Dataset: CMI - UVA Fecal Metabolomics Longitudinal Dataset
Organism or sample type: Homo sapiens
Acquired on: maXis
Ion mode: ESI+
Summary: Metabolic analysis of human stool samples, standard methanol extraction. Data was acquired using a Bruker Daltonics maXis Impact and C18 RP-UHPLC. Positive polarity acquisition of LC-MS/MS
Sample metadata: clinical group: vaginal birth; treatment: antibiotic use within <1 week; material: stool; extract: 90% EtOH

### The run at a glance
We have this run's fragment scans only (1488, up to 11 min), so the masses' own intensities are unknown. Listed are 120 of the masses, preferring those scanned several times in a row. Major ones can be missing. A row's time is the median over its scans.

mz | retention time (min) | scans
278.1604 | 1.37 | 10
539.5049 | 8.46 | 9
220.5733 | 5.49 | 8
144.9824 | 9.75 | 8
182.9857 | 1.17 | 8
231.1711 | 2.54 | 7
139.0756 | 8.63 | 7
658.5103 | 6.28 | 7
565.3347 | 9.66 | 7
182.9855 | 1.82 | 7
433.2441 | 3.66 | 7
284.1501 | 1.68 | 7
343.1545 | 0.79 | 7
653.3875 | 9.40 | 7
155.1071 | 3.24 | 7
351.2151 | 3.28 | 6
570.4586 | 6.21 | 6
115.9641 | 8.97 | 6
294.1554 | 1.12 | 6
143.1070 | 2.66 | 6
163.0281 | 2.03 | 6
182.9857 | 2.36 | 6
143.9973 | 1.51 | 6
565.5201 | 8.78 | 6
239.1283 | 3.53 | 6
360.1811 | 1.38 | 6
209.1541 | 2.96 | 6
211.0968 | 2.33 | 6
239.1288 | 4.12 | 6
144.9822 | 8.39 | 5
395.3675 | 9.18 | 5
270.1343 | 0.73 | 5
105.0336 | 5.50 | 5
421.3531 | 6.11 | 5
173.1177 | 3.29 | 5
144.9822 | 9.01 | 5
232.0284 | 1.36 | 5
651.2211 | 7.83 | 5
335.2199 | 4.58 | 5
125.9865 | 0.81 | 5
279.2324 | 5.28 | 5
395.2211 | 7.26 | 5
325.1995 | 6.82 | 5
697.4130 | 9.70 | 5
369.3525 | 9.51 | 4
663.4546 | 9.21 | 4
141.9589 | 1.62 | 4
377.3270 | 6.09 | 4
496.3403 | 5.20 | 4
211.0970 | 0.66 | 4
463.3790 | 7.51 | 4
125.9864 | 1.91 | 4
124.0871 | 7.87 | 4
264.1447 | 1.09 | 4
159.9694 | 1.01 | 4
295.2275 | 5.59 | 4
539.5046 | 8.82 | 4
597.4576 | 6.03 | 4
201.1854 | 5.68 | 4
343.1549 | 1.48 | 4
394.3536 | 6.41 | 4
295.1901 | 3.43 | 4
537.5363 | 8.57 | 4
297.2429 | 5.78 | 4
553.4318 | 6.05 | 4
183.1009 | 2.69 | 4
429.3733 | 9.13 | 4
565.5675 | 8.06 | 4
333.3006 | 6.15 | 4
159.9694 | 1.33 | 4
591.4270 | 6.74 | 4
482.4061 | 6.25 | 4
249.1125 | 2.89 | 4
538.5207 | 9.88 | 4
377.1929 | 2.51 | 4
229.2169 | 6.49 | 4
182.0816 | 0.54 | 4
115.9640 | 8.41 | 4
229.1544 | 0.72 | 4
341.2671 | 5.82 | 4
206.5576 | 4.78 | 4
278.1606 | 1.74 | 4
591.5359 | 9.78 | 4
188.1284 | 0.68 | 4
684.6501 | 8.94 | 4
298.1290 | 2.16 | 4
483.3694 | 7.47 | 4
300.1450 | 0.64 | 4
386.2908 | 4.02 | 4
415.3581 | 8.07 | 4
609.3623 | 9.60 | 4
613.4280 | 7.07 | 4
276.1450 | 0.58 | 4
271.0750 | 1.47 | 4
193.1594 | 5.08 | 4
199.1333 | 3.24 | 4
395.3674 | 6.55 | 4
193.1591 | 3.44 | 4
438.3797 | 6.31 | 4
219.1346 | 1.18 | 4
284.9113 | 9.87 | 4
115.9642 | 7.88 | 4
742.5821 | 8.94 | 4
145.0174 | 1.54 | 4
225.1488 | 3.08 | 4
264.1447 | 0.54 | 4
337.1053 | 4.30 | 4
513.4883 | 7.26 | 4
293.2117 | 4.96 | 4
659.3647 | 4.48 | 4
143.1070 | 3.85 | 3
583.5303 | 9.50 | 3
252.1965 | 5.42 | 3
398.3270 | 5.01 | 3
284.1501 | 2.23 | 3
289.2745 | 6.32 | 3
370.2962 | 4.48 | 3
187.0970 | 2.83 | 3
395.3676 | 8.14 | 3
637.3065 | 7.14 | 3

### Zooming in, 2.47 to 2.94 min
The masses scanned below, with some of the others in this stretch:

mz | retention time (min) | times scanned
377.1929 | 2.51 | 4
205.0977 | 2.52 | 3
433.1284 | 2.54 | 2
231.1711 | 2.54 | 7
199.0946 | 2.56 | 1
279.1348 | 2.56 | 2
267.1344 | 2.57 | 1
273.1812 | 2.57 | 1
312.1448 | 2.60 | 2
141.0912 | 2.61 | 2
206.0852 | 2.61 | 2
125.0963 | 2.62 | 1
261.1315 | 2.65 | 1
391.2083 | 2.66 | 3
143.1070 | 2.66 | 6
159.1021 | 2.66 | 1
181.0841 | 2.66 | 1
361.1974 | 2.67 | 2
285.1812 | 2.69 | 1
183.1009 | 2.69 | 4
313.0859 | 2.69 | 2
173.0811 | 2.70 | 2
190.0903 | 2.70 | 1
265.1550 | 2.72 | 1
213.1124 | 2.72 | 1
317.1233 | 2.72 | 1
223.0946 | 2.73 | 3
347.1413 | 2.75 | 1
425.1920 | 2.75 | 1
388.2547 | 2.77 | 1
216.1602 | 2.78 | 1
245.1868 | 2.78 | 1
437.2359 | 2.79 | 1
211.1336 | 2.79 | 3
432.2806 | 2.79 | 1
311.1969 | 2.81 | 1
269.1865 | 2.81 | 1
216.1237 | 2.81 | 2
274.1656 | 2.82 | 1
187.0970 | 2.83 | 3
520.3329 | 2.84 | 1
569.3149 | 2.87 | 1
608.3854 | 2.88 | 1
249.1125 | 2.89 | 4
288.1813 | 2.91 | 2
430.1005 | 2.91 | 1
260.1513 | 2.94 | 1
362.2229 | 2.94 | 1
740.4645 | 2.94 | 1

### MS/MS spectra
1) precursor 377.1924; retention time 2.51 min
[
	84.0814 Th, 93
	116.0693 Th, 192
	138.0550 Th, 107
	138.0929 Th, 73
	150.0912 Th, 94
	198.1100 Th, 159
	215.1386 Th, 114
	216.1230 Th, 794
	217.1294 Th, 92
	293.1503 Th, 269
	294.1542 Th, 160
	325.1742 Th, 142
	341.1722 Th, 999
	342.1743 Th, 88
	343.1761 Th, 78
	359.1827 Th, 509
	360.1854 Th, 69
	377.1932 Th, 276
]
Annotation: Likely formula C16H28N2O8 ([M+H]+, ion C16H29N2O8+). Likely class: Carboxylic acids and derivatives.
Peak formulas, by exact mass: 84.0814 = C5H10N+; 138.0550 = C7H8NO2+; 150.0912 = C9H12NO+; 215.1386 = C10H19N2O3+; 216.1230 = C10H18NO4+; 293.1503 = C15H21N2O4+; 294.1542 = C12H24NO7+ (loss of C4H5NO); 341.1722 = C16H25N2O6+ (loss of 2 H2O); 359.1827 = C16H27N2O7+ (loss of H2O); 377.1932 = C16H29N2O8+ (precursor)
Chance of each structure for C16H28N2O8 [M+H]+: CC(C)C(NCC(=O)C(O)C(O)C(O)CO)C(=O)N1CCCC1C(=O)O (in silico) (0.14); not listed (0.86)

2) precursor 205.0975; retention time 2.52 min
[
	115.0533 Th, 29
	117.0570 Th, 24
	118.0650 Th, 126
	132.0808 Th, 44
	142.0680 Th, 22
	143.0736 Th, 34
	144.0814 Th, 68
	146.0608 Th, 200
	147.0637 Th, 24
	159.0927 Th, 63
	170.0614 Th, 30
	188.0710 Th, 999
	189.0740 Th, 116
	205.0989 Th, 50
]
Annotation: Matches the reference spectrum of Tryptophan. Formula C11H12N2O2, ion [M+H]+, structure NC(Cc1c[nH]c2ccccc12)C(=O)O. Could also be O=C(O)CNCc1c[nH]c2ccccc12. Belongs to Indoles and derivatives.
Peak formulas, by exact mass: 118.0650 = C8H8N+ (loss of C3H5NO2); 132.0808 = C9H10N+ (loss of C2H3NO2); 144.0814 = C10H10N+ (loss of CH3NO2); 146.0608 = C9H8NO+ (loss of C2H5NO); 159.0927 = C10H11N2+ (loss of CH2O2); 188.0710 = C11H10NO2+ (loss of NH3); 205.0989 = C11H13N2O2+ (precursor)

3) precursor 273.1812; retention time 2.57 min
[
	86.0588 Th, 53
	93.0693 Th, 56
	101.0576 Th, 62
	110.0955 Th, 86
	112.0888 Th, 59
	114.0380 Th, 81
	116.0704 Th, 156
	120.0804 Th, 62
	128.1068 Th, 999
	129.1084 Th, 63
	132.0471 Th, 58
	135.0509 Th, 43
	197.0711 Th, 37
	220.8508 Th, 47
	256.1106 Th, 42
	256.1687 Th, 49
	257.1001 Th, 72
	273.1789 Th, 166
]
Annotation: Likely formula C13H24N2O4 ([M+H]+, ion C13H25N2O4+). Likely class: Carboxylic acids and derivatives.
Peak formulas, by exact mass: 93.0693 = C7H9+; 116.0704 = C5H10NO2+; 120.0804 = C8H10N+; 128.1068 = C7H14NO+; 273.1789 = C13H25N2O4+ (precursor)

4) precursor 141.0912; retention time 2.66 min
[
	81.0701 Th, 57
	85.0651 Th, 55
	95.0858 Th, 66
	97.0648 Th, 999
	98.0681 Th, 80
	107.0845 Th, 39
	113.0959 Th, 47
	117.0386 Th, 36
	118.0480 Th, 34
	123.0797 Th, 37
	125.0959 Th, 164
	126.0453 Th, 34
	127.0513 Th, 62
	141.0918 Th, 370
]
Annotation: Composition C8H13O2+; not identified further.
Peak formulas, by exact mass: 81.0701 = C6H9+ (loss of C2H4O2); 85.0651 = C5H9O+ (loss of C3H4O); 95.0858 = C7H11+ (loss of CH2O2); 97.0648 = C6H9O+ (loss of C2H4O); 113.0959 = C7H13O+ (loss of CO); 141.0918 = C8H13O2+ (precursor)

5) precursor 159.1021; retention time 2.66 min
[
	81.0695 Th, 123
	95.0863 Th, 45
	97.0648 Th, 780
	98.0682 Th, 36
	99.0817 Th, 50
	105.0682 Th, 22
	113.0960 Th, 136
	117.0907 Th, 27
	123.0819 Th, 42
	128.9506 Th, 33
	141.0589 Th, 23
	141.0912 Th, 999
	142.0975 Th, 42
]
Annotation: Likely formula C8H14O3 ([M+H]+, ion C8H15O3+).
Peak formulas, by exact mass: 81.0695 = C6H9+ (loss of C2H6O3); 95.0863 = C7H11+ (loss of CH2O2 + H2O); 97.0648 = C6H9O+ (loss of C2H6O2); 113.0960 = C7H13O+ (loss of CH2O2); 141.0912 = C8H13O2+ (loss of H2O)
Chance of each structure for C8H14O3 [M+H]+: 7-keto-n-caprylic acid, CC(=O)CCCCCC(=O)O (0.10); not listed (0.90)

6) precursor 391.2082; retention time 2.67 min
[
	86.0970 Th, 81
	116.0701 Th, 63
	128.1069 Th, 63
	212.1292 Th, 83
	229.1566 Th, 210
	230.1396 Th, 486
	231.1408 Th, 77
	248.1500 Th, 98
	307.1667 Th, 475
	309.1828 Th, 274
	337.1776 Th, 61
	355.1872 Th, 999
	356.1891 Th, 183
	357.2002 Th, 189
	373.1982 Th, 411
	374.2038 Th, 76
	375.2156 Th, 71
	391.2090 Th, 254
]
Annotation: Likely formula C17H30N2O8 ([M+H]+, ion C17H31N2O8+). Likely class: Carboxylic acids and derivatives.
Peak formulas, by exact mass: 86.0970 = C5H12N+; 116.0701 = C5H10NO2+; 128.1069 = C7H14NO+; 212.1292 = C11H18NO3+; 230.1396 = C11H20NO4+; 248.1500 = C11H22NO5+; 307.1667 = C16H23N2O4+; 355.1872 = C17H27N2O6+ (loss of 2 H2O); 373.1982 = C17H29N2O7+ (loss of H2O); 391.2090 = C17H31N2O8+ (precursor)
Chance of each structure for C17H30N2O8 [M+H]+: CC(C)CC(NCC(=O)C(O)C(O)C(O)CO)C(=O)N1CCCC1C(=O)O (in silico) (0.17); CCC(C)C(NCC(=O)C(O)C(O)C(O)CO)C(=O)N1CCCC1C(=O)O (in silico) (0.03); not listed (0.80)

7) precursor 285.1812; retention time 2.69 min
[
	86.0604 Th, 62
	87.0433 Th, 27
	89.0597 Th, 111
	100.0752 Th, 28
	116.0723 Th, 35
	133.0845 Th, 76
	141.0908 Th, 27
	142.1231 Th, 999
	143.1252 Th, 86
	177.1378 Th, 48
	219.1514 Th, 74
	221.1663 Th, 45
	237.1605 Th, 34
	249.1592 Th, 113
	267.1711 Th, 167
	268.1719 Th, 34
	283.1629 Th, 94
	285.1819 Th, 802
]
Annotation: Likely formula C14H24N2O4 ([M+H]+, ion C14H25N2O4+). Likely class: Carboxylic acids and derivatives.
Peak formulas, by exact mass: 86.0604 = C4H8NO+; 142.1231 = C8H16NO+; 249.1592 = C14H21N2O2+ (loss of 2 H2O); 267.1711 = C14H23N2O3+ (loss of H2O); 285.1819 = C14H25N2O4+ (precursor)

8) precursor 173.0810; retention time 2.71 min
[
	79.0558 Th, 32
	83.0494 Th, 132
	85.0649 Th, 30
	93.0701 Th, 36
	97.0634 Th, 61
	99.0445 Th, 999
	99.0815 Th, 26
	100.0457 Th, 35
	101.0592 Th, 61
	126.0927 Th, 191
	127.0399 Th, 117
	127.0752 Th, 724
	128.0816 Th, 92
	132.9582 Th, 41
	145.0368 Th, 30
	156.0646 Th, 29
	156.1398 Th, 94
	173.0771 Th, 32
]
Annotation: Likely formula C8H12O4 ([M+H]+, ion C8H13O4+).
Peak formulas, by exact mass: 83.0494 = C5H7O+ (loss of C3H6O3); 99.0445 = C5H7O2+ (loss of C3H6O2); 101.0592 = C5H9O2+ (loss of C3H4O2); 127.0399 = C6H7O3+ (loss of C2H6O); 127.0752 = C7H11O2+ (loss of CH2O2)

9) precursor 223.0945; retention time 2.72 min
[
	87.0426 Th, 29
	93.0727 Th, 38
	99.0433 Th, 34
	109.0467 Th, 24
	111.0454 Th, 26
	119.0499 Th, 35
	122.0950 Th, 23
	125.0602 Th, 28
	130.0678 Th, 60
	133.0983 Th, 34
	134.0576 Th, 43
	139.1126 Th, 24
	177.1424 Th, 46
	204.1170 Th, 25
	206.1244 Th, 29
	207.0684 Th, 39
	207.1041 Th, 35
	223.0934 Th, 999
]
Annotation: Ion formula probably C10H16NaO4+.

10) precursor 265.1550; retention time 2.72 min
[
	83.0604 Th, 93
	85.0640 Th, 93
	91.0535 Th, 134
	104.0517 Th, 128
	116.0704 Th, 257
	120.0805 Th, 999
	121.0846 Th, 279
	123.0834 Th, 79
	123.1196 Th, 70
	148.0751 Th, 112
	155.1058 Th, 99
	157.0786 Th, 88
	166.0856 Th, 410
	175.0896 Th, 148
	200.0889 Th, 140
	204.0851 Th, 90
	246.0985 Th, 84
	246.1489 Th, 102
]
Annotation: Likely formula C14H20N2O3 ([M+H]+, ion C14H21N2O3+). Likely class: Carboxylic acids and derivatives.
Peak formulas, by exact mass: 83.0604 = C4H7N2+; 85.0640 = C5H9O+; 91.0535 = C7H7+; 116.0704 = C5H10NO2+; 120.0805 = C8H10N+; 148.0751 = C9H10NO+; 166.0856 = C9H12NO2+ (loss of C5H9NO)

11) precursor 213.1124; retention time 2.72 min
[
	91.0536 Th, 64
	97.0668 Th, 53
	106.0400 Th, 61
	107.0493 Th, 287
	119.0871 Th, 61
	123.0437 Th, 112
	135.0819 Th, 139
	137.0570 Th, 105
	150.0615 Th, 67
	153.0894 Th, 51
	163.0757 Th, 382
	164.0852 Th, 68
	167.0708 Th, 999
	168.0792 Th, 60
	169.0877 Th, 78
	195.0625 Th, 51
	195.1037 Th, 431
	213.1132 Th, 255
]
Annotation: Tentatively 4-(3-hydroxypropyl)-2,6-dimethoxyphenol, COc1cc(CCCO)cc(OC)c1O (C11H16O4, [M+H]+). Likely class: Phenols.
Peak formulas, by exact mass: 91.0536 = C7H7+; 107.0493 = C7H7O+; 123.0437 = C7H7O2+ (loss of C4H10O2); 163.0757 = C10H11O2+; 167.0708 = C9H11O3+ (loss of C2H6O); 213.1132 = C11H17O4+ (precursor)
Chance of each structure for C11H16O4 [M+H]+: 4-(3-hydroxypropyl)-2,6-dimethoxyphenol, COc1cc(CCCO)cc(OC)c1O (0.54); not listed (0.46)

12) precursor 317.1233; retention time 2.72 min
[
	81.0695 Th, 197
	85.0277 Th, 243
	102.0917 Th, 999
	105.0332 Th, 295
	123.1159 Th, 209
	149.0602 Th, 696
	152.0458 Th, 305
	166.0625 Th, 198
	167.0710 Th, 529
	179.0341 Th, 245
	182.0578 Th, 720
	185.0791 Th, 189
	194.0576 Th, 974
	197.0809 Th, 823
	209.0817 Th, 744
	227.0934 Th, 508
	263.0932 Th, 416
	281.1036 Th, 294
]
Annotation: Likely formula C14H20O8 ([M+H]+, ion C14H21O8+).
Peak formulas, by exact mass: 81.0695 = C6H9+; 85.0277 = C4H5O2+; 105.0332 = C7H5O+; 149.0602 = C9H9O2+; 166.0625 = C9H10O3+•; 167.0710 = C9H11O3+; 182.0578 = C9H10O4+•; 194.0576 = C10H10O4+•; 197.0809 = C10H13O4+; 209.0817 = C11H13O4+

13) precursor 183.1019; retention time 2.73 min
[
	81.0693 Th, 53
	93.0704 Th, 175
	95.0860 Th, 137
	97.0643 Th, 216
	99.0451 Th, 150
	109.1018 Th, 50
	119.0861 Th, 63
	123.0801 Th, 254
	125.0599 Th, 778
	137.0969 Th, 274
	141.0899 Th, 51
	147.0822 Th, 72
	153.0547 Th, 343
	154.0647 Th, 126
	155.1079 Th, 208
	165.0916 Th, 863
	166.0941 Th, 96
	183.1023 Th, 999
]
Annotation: Likely formula C10H14O3 ([M+H]+, ion C10H15O3+).
Peak formulas, by exact mass: 81.0693 = C6H9+; 93.0704 = C7H9+ (loss of C3H6O3); 95.0860 = C7H11+ (loss of C3H4O3); 97.0643 = C6H9O+ (loss of C4H6O2); 99.0451 = C5H7O2+ (loss of C5H8O); 109.1018 = C8H13+ (loss of C2H2O3); 119.0861 = C9H11+ (loss of CH2O2 + H2O); 123.0801 = C8H11O+ (loss of C2H4O2); 125.0599 = C7H9O2+ (loss of C3H6O); 137.0969 = C9H13O+ (loss of CH2O2); 153.0547 = C8H9O3+ (loss of C2H6); 165.0916 = C10H13O2+ (loss of H2O); 183.1023 = C10H15O3+ (precursor)

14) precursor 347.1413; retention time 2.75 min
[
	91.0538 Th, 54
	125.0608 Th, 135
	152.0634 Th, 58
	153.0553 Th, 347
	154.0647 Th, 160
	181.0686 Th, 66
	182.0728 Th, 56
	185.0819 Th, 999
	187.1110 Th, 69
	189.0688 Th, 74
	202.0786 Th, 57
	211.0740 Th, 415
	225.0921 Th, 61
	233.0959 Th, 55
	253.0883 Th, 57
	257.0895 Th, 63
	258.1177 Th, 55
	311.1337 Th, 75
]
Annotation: By mass alone: 153.0553 C8H9O3+, 91.0538 C7H7+.

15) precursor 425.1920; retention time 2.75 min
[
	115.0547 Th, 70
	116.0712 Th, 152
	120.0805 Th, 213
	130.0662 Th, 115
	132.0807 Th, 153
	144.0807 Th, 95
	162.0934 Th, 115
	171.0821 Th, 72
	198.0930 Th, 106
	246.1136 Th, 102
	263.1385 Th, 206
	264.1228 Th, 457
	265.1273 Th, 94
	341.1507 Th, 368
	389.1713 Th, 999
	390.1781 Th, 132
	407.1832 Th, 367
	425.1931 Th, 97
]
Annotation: Likely formula C20H28N2O8 ([M+H]+, ion C20H29N2O8+). Likely class: Carboxylic acids and derivatives.
Peak formulas, by exact mass: 115.0547 = C9H7+; 116.0712 = C5H10NO2+; 120.0805 = C8H10N+; 130.0662 = C9H8N+; 132.0807 = C9H10N+; 144.0807 = C10H10N+; 246.1136 = C14H16NO3+; 263.1385 = C14H19N2O3+; 264.1228 = C14H18NO4+; 341.1507 = C19H21N2O4+; 389.1713 = C20H25N2O6+ (loss of 2 H2O); 390.1781 = C20H26N2O6+•; 407.1832 = C20H27N2O7+ (loss of H2O); 425.1931 = C20H29N2O8+ (precursor)
Chance of each structure for C20H28N2O8 [M+H]+: O=C(CNC(Cc1ccccc1)C(=O)N1CCCC1C(=O)O)C(O)C(O)C(O)CO (in silico) (0.19); O=C(O)C1CCCN1C(=O)C(Cc1ccccc1)NCC1(O)OC(CO)C(O)C1O (in silico) (0.04); not listed (0.77)

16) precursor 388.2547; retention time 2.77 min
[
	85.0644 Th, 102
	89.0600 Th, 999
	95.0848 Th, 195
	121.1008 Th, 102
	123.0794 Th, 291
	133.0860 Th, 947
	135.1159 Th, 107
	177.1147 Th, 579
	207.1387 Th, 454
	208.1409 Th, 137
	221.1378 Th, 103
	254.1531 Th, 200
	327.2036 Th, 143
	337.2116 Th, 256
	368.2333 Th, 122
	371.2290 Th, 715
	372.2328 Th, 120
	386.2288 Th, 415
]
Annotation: Ion formula probably C16H38NO9+.
Peak formulas, by exact mass: 85.0644 = C5H9O+; 89.0600 = C4H9O2+; 95.0848 = C7H11+; 121.1008 = C9H13+; 133.0860 = C6H13O3+; 177.1147 = C11H15NO+•; 207.1387 = C13H19O2+; 371.2290 = C16H35O9+ (loss of NH3)

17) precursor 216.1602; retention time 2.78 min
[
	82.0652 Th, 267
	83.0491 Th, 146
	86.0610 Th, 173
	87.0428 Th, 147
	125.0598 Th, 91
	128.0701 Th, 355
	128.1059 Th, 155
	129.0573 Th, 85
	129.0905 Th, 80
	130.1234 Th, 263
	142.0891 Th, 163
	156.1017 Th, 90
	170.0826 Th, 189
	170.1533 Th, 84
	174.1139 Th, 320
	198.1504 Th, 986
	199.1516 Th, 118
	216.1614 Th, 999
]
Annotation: Neutral losses: H2O to 198.1504, C3H6 to 174.1139. By mass alone: 156.1017 C8H14NO2+, 83.0491 C5H7O+, 82.0652 C5H8N+.

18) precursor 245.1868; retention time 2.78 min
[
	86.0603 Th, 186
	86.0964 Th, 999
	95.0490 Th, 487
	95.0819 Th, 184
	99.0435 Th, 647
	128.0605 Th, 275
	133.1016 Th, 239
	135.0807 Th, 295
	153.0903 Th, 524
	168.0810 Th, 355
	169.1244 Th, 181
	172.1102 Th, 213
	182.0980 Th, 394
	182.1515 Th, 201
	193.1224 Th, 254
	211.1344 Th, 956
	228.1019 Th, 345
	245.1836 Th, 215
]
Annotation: Composition C12H25N2O3+; not identified further. A better scan would help confirm this.

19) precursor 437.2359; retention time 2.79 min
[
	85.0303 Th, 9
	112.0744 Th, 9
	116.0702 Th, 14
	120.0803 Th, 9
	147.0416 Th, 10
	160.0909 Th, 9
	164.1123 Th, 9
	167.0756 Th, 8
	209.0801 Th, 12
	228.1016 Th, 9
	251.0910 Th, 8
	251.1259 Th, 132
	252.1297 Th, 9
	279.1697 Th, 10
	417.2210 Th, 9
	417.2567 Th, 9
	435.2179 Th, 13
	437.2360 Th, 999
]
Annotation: Ion formula probably C18H38NaO10+. Another ion of the same compound would help confirm this.

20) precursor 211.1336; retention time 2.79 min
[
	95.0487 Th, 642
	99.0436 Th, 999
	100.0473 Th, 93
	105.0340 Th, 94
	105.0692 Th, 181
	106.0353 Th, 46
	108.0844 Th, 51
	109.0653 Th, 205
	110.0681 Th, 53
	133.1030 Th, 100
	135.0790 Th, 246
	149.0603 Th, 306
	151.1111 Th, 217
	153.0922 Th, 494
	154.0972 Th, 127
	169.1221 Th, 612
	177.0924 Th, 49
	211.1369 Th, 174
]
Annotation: Likely formula C12H18O3 ([M+H]+, ion C12H19O3+). A better scan would help confirm this.
Peak formulas, by exact mass: 95.0487 = C6H7O+; 99.0436 = C5H7O2+; 105.0340 = C7H5O+; 105.0692 = C8H9+; 109.0653 = C7H9O+; 149.0603 = C9H9O2+; 151.1111 = C10H15O+ (loss of C2H4O2); 153.0922 = C9H13O2+ (loss of C3H6O); 169.1221 = C10H17O2+ (loss of C2H2O)

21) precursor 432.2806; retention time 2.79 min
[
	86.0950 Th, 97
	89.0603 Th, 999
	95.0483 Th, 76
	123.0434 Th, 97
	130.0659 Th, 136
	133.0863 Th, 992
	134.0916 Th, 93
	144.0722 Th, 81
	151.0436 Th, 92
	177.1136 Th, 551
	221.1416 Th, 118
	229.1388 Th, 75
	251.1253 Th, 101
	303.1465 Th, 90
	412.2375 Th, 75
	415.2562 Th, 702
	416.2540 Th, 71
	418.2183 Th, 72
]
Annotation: Tentatively Nonaethylene glycol, OCCOCCOCCOCCOCCOCCOCCOCCOCCO (C18H38O10, [M+NH4]+). Another ion of the same compound would help confirm this.
Peak formulas, by exact mass: 89.0603 = C4H9O2+; 95.0483 = C6H7O+; 123.0434 = C7H7O2+; 133.0863 = C6H13O3+; 221.1416 = C13H19NO2+•

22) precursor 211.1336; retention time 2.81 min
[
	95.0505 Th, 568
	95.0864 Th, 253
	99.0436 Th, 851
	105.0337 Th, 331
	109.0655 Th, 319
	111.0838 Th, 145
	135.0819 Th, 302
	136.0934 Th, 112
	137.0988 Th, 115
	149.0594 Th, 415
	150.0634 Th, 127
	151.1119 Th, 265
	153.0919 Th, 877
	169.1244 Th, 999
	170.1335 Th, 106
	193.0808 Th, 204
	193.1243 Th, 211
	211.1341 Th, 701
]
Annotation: Likely formula C12H18O3 ([M+H]+, ion C12H19O3+). A better scan would help confirm this.
Peak formulas, by exact mass: 95.0864 = C7H11+; 99.0436 = C5H7O2+; 105.0337 = C7H5O+; 109.0655 = C7H9O+; 149.0594 = C9H9O2+; 151.1119 = C10H15O+ (loss of C2H4O2); 153.0919 = C9H13O2+ (loss of C3H6O); 211.1341 = C12H19O3+ (precursor)
Chance of each structure for C12H18O3 [M+H]+: CC(=O)C=CC1C2(C)CC(O)CC1(C)O2 (0.10); not listed (0.90)

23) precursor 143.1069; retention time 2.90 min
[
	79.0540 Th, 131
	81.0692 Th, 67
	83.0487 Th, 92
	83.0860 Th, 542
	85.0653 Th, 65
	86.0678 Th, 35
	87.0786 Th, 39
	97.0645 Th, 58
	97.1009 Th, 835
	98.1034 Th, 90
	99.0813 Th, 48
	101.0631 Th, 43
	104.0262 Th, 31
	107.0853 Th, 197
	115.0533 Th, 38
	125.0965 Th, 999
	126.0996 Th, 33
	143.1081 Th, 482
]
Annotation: Composition C8H15O2+; not identified further. Likely class: Lactones.
Peak formulas, by exact mass: 79.0540 = C6H7+; 81.0692 = C6H9+ (loss of C2H6O2); 83.0487 = C5H7O+ (loss of C3H8O); 83.0860 = C6H11+ (loss of C2H4O2); 85.0653 = C5H9O+ (loss of C3H6O); 97.0645 = C6H9O+ (loss of C2H6O); 97.1009 = C7H13+ (loss of CH2O2); 99.0813 = C6H11O+ (loss of C2H4O); 107.0853 = C8H11+ (loss of 2 H2O); 125.0965 = C8H13O+ (loss of H2O); 143.1081 = C8H15O2+ (precursor)

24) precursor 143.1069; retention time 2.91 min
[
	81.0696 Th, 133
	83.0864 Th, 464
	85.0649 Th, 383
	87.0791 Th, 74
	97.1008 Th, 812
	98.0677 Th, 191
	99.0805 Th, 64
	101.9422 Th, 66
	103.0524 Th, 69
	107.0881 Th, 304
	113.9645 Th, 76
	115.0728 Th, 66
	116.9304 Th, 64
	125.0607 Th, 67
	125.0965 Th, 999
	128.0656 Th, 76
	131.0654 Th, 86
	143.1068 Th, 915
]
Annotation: Likely formula C8H14O2 ([M+H]+, ion C8H15O2+).
Peak formulas, by exact mass: 81.0696 = C6H9+ (loss of C2H6O2); 83.0864 = C6H11+ (loss of C2H4O2); 85.0649 = C5H9O+ (loss of C3H6O); 97.1008 = C7H13+ (loss of CH2O2); 99.0805 = C6H11O+ (loss of C2H4O); 125.0965 = C8H13O+ (loss of H2O); 143.1068 = C8H15O2+ (precursor)

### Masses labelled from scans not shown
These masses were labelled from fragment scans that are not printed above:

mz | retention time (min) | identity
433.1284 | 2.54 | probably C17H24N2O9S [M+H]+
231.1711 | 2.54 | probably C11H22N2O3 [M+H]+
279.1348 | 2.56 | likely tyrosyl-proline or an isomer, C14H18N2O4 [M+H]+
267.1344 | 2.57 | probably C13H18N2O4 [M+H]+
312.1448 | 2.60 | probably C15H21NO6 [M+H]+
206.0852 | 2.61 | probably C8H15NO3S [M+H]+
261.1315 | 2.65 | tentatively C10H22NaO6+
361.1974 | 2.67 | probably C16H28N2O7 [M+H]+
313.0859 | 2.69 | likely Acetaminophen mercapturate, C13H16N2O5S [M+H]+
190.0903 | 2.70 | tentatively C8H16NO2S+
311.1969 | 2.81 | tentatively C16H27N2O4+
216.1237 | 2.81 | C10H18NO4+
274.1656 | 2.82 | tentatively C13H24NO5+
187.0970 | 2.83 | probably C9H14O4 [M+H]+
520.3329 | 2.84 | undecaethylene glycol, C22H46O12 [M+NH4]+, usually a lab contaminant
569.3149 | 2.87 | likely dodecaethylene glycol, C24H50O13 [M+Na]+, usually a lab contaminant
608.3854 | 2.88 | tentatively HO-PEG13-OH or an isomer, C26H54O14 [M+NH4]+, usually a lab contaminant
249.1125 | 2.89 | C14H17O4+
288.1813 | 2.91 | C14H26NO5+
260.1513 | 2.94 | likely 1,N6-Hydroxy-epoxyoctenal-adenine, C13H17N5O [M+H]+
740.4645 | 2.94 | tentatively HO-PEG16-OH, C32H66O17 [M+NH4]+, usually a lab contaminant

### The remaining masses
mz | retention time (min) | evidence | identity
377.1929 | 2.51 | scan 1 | probably C16H28N2O8 [M+H]+
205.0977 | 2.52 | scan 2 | putatively Tryptophan or an isomer, C11H12N2O2 [M+H]+
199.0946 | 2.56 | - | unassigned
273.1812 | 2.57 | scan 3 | probably C13H24N2O4 [M+H]+
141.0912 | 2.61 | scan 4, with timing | probably [M+H-H2O]+ of the molecule that gives 159.1021 (C8H14O3)
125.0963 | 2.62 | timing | probably [M+H-H2O]+ of the molecule that gives 143.1070 (C8H14O2)
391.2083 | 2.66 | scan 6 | probably C17H30N2O8 [M+H]+
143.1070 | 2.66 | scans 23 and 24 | probably C8H14O2 [M+H]+
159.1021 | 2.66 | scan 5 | probably C8H14O3 [M+H]+
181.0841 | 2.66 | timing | probably [M+Na]+ of the molecule that gives 159.1021 (C8H14O3)
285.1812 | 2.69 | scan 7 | probably C14H24N2O4 [M+H]+
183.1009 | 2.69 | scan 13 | probably C10H14O3 [M+H]+
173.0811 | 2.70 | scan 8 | probably C8H12O4 [M+H]+
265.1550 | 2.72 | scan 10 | probably C14H20N2O3 [M+H]+
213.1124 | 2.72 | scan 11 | tentatively 4-(3-hydroxypropyl)-2,6-dimethoxyphenol, C11H16O4 [M+H]+
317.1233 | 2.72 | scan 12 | probably C14H20O8 [M+H]+
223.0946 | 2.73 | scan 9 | tentatively C10H16NaO4+
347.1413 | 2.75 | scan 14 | unassigned
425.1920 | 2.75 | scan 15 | probably C20H28N2O8 [M+H]+
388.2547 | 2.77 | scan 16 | tentatively C16H38NO9+
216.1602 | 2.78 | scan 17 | unassigned
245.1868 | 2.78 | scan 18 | probably C12H25N2O3+
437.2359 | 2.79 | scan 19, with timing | probably [M+Na]+ of the molecule that gives 432.2806 (tentatively Nonaethylene glycol), usually a lab contaminant
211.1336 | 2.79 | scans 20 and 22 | probably C12H18O3 [M+H]+
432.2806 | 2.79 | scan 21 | tentatively Nonaethylene glycol, C18H38O10 [M+NH4]+, usually a lab contaminant
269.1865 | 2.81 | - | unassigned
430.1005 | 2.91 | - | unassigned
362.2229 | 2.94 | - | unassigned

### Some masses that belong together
- At 2.66 min, 2 masses probably come from one molecule, C8H14O2: 143.1070 [M+H]+ and 125.0963 [M+H-H2O]+.
- At 2.66 min, 3 masses probably come from one molecule, C8H14O3: 159.1021 [M+H]+, 181.0841 [M+Na]+ and 141.0912 [M+H-H2O]+.
- At 2.79 min, 2 masses probably come from one molecule, tentatively Nonaethylene glycol (C18H38O10), usually a lab contaminant: 432.2806 [M+NH4]+ and 437.2359 [M+Na]+.